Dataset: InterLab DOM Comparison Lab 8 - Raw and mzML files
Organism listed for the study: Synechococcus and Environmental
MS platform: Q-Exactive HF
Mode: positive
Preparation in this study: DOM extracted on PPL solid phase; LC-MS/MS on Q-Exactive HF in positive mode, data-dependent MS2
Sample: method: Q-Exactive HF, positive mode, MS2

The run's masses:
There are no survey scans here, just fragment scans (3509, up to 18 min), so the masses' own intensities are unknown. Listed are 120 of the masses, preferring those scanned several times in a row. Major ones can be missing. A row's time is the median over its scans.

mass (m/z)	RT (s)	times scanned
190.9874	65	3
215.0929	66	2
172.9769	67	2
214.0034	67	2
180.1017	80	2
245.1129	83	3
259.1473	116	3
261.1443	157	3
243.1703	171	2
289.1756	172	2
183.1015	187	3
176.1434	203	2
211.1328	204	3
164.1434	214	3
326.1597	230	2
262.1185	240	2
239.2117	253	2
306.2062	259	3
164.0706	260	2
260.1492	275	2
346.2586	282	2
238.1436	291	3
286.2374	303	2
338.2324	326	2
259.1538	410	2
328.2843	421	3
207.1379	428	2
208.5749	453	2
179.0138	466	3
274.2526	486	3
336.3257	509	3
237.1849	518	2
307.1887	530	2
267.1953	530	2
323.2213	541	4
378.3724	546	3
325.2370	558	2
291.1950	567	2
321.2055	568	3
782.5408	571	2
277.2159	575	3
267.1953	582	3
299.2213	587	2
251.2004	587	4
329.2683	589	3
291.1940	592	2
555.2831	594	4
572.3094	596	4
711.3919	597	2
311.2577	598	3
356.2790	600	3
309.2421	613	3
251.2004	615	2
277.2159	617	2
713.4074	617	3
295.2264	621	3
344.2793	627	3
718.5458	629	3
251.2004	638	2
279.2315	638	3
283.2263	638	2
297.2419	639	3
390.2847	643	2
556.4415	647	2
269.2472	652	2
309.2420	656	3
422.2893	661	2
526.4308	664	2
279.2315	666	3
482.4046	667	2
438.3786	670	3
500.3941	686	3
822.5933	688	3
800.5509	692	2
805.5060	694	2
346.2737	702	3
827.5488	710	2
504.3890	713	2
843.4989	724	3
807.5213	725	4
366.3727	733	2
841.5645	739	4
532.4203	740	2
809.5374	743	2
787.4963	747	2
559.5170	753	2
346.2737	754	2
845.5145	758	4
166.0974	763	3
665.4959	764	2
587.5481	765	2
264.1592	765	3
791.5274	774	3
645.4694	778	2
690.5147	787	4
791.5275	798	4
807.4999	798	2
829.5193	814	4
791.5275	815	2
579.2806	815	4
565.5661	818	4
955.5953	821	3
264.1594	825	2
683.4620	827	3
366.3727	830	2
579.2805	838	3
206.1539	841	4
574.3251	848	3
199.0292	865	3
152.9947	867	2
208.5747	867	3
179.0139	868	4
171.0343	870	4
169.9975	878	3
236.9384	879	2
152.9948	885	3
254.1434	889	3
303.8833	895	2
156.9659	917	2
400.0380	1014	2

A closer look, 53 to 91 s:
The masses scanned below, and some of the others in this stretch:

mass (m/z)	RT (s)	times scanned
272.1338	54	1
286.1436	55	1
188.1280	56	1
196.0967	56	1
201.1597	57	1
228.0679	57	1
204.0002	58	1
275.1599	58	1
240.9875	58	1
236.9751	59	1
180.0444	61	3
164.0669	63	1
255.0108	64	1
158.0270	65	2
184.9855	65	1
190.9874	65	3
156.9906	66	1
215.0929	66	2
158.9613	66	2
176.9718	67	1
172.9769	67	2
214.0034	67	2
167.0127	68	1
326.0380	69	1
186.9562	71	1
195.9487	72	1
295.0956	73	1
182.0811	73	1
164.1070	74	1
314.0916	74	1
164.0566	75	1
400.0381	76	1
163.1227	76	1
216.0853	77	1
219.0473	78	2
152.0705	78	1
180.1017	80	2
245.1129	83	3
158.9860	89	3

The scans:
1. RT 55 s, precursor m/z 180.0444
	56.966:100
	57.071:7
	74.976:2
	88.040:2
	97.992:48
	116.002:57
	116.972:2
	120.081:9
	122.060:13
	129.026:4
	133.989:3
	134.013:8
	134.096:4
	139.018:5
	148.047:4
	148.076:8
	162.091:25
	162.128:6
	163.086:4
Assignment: Likely calcium adduct ion: CaC6H10N3O+. (p = 0.77)

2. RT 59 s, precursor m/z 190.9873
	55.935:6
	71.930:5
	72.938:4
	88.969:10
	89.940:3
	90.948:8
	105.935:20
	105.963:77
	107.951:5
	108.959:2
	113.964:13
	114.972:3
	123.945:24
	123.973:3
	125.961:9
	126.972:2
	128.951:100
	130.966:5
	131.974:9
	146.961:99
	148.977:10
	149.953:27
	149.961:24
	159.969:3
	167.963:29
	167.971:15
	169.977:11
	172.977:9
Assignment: Reads as inorganic or metal-containing ion. (p = 0.80)

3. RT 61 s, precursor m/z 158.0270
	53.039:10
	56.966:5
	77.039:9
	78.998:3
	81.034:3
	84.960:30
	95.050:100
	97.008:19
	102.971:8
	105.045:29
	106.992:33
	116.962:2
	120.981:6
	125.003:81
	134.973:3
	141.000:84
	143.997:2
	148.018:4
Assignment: Losses from the precursor: NH3 to 141.000. Ion formula C6H8NO2S+; adduct and structure open. Much of the strong signal is not assigned to this ion.

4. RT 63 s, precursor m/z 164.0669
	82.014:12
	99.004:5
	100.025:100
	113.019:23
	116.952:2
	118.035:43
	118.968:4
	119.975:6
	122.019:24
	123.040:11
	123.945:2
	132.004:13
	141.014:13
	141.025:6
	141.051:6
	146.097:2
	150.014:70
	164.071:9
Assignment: Likely magnesium adduct ion: MgC6H10N3O+. (p = 0.65)

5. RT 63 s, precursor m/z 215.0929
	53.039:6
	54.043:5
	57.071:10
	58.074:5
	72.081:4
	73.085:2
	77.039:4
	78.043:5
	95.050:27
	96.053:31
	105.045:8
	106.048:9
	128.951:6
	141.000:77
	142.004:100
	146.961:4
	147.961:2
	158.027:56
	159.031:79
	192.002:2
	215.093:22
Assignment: Losses from the precursor: C4H8 to 159.031. Small ions: 105.045 C6H5N2+, 95.050 C6H7O+.

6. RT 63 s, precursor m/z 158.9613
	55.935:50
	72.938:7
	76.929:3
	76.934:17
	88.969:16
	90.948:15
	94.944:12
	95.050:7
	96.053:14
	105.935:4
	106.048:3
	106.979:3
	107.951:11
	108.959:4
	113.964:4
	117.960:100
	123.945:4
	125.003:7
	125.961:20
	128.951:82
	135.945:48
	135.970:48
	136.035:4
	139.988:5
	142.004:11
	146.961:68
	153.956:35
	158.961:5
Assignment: Reads as salt cluster ion. (p = 0.80)

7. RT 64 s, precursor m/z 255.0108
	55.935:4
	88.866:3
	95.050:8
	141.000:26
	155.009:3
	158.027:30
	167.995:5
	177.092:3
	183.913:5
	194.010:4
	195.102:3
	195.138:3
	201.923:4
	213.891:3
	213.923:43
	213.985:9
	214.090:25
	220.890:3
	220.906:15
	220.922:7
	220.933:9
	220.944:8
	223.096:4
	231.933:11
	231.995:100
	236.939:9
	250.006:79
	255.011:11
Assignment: Likely iron adduct ion: FeC10H14NOCl+. (p = 0.70)

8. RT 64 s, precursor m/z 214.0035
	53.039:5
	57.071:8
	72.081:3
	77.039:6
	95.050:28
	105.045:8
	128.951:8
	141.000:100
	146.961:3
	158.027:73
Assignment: Small ions: 105.045 C6H5N2+.

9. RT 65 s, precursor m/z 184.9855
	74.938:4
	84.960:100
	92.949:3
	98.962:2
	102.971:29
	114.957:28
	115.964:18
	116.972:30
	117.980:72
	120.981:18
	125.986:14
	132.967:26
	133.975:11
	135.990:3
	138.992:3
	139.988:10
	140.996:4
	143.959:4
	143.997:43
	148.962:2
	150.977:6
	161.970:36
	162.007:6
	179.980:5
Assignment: Reads as inorganic or metal-containing ion. (p = 0.80)

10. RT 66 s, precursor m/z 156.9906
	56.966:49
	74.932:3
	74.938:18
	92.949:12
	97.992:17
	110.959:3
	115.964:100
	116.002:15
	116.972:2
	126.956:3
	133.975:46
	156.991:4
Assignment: Reads as inorganic or metal-containing ion. (p = 0.80)

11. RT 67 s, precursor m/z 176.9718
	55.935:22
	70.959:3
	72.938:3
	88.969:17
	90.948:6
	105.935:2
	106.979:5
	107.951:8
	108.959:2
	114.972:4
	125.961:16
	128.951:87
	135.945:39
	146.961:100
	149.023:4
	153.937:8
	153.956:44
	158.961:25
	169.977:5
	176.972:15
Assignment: Reads as inorganic or metal-containing ion. (p = 0.80)

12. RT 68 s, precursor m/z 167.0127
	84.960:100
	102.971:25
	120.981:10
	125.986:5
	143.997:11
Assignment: Reads as inorganic or metal-containing ion. (p = 0.80)

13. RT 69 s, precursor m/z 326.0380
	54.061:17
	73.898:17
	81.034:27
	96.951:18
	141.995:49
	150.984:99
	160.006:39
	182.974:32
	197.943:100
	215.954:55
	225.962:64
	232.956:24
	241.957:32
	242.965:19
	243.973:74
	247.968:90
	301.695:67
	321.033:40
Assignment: Reads as inorganic or metal-containing ion. (p = 0.80)

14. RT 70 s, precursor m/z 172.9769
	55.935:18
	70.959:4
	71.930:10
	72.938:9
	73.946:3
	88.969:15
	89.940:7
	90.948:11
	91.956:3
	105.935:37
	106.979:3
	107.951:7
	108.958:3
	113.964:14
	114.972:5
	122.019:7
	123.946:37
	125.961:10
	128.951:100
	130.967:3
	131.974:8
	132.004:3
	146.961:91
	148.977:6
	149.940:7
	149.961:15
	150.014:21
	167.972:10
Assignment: Reads as inorganic or metal-containing ion. (p = 0.80)

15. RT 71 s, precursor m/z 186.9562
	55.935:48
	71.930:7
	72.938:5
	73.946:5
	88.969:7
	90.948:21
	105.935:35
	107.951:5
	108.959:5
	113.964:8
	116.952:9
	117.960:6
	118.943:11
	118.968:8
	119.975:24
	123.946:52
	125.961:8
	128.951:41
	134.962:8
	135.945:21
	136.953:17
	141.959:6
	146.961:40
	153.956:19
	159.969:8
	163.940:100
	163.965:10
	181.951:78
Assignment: Reads as inorganic or metal-containing ion. (p = 0.80)

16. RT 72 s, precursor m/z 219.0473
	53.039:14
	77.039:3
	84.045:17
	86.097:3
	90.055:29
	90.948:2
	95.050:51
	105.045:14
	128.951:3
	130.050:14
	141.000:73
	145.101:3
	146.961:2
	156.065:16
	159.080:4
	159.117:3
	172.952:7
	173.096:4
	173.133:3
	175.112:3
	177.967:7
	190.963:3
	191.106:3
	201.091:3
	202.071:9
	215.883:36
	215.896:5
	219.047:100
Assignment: Losses from the precursor: C6H6 to 141.000. Peaks explained: 141.000 C6H5O2S+, 95.050 C6H7O+, 53.039 C4H5+. [M+H]+ of C12H10O2S: Diphenylsulfone, O=S(=O)(c1ccccc1)c1ccccc1, or an isomer much like it.

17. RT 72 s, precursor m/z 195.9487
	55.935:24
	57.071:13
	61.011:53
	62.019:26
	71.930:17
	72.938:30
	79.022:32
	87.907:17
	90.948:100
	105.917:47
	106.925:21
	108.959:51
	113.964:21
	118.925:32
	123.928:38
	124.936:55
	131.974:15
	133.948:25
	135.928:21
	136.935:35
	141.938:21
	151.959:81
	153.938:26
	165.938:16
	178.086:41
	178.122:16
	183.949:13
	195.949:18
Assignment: Reads as inorganic or metal-containing ion. (p = 0.80)

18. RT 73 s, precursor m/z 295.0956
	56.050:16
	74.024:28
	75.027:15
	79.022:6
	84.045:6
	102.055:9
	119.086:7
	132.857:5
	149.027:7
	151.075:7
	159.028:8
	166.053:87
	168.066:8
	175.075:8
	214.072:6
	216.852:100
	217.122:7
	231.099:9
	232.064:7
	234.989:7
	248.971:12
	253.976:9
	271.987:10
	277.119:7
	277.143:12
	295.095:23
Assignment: Losses from the precursor: C5H7NO3 to 166.053. Ion formula C10H19N2O6S+; adduct and structure open. (p = 0.98) Likely class: Carboxylic acids and derivatives. A better scan would help confirm this.

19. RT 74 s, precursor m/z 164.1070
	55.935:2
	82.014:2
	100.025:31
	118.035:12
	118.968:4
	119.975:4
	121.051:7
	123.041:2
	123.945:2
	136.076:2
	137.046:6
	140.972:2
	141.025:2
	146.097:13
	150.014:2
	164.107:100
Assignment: Losses from the precursor: H2O to 146.097. Ion C10H14NO+, likely [M+H]+ of C10H13NO; structure open.

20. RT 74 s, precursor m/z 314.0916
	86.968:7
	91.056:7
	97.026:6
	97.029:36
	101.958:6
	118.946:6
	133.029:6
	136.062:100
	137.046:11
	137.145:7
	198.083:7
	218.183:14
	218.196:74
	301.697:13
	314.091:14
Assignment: Ion C11H16N5O4S+, likely [M+H]+ of C11H15N5O4S; structure open. (p = 0.79).
Structure candidates for C11H15N5O4S [M+H]+, most likely first:
- 5'-Deoxy-5'-(methylsulfinyl)adenosine, C[S+]([O-])CC1OC(n2cnc3c(N)ncnc32)C(O)C1O 18%
- Nc1ncnc2c1ncn2C1OC(COCS)C(O)C1O 13%
- CSC1(n2cnc3c(N)ncnc32)OC(CO)C(O)C1O 6%
- COC1C(OS)C(CO)OC1n1cnc2c(N)ncnc21 6%
- Nc1ncnc2c1ncn2C1OC(CO)C(O)C1OCS 4%
- none of these 53%

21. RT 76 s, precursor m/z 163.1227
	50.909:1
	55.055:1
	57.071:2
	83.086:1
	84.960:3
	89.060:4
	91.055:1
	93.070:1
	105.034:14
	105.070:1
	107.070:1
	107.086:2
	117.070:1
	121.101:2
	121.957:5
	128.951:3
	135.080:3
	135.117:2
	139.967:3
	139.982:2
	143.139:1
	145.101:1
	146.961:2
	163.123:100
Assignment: Ion formula probably C10H15N2+. The call may need more than this one scan.

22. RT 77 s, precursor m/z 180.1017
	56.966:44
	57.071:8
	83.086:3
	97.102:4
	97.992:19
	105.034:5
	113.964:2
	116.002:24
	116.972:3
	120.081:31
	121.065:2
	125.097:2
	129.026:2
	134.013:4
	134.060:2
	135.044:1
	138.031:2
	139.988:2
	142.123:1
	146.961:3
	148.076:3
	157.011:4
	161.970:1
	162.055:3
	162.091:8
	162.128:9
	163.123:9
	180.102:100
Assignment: Losses from the precursor: H2O to 162.091, C2H4O2 to 120.081. Ion C10H14NO2+, likely [M+H]+ of C10H13NO2; structure open.

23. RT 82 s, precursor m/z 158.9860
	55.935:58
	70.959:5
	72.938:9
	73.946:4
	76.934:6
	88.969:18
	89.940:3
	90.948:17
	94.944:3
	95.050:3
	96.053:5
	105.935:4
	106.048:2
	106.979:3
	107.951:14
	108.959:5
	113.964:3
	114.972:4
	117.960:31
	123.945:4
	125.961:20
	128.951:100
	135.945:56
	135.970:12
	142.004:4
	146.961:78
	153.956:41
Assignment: Reads as inorganic or metal-containing ion. (p = 0.80)

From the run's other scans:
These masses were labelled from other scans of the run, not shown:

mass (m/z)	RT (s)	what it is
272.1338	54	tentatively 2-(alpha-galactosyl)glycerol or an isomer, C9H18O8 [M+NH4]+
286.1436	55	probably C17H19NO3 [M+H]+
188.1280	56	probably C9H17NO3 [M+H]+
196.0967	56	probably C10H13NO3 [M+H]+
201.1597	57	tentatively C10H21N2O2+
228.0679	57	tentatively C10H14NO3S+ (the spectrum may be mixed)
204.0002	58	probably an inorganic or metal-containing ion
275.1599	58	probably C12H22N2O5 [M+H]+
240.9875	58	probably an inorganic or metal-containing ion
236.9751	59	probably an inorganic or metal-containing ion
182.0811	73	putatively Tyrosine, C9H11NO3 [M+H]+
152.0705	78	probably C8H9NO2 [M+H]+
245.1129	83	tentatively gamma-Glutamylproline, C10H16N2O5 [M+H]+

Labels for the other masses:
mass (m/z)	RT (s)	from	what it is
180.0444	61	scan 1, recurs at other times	probably a calcium adduct ion (perhaps background, or a peak's tail)
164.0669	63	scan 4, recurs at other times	probably a magnesium adduct ion (perhaps background, or a peak's tail)
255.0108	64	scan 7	probably an iron adduct ion
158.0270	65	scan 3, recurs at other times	probably C6H8NO2S+ (the spectrum may be mixed) (perhaps background, or a peak's tail)
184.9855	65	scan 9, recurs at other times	probably an inorganic or metal-containing ion (perhaps background, or a peak's tail)
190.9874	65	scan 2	probably an inorganic or metal-containing ion
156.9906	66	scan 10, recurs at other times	probably an inorganic or metal-containing ion (perhaps background, or a peak's tail)
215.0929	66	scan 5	unknown
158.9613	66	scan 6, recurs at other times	probably a salt cluster ion (perhaps background, or a peak's tail)
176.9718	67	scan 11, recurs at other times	probably an inorganic or metal-containing ion (perhaps background, or a peak's tail)
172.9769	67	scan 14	probably an inorganic or metal-containing ion
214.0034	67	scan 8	unknown
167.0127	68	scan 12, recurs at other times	probably an inorganic or metal-containing ion (perhaps background, or a peak's tail)
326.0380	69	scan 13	probably an inorganic or metal-containing ion
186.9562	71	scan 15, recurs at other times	probably an inorganic or metal-containing ion (perhaps background, or a peak's tail)
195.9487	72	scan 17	probably an inorganic or metal-containing ion
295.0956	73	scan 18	probably C10H19N2O6S+
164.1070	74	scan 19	probably C10H13NO [M+H]+
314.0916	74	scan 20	probably C11H15N5O4S [M+H]+
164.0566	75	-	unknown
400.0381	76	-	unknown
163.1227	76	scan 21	tentatively C10H15N2+
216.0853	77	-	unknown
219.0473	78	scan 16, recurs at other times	likely Diphenylsulfone or an isomer, C12H10O2S [M+H]+, usually a lab contaminant (perhaps background, or a peak's tail)
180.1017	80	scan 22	probably C10H13NO2 [M+H]+
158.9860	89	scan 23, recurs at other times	probably an inorganic or metal-containing ion (perhaps background, or a peak's tail)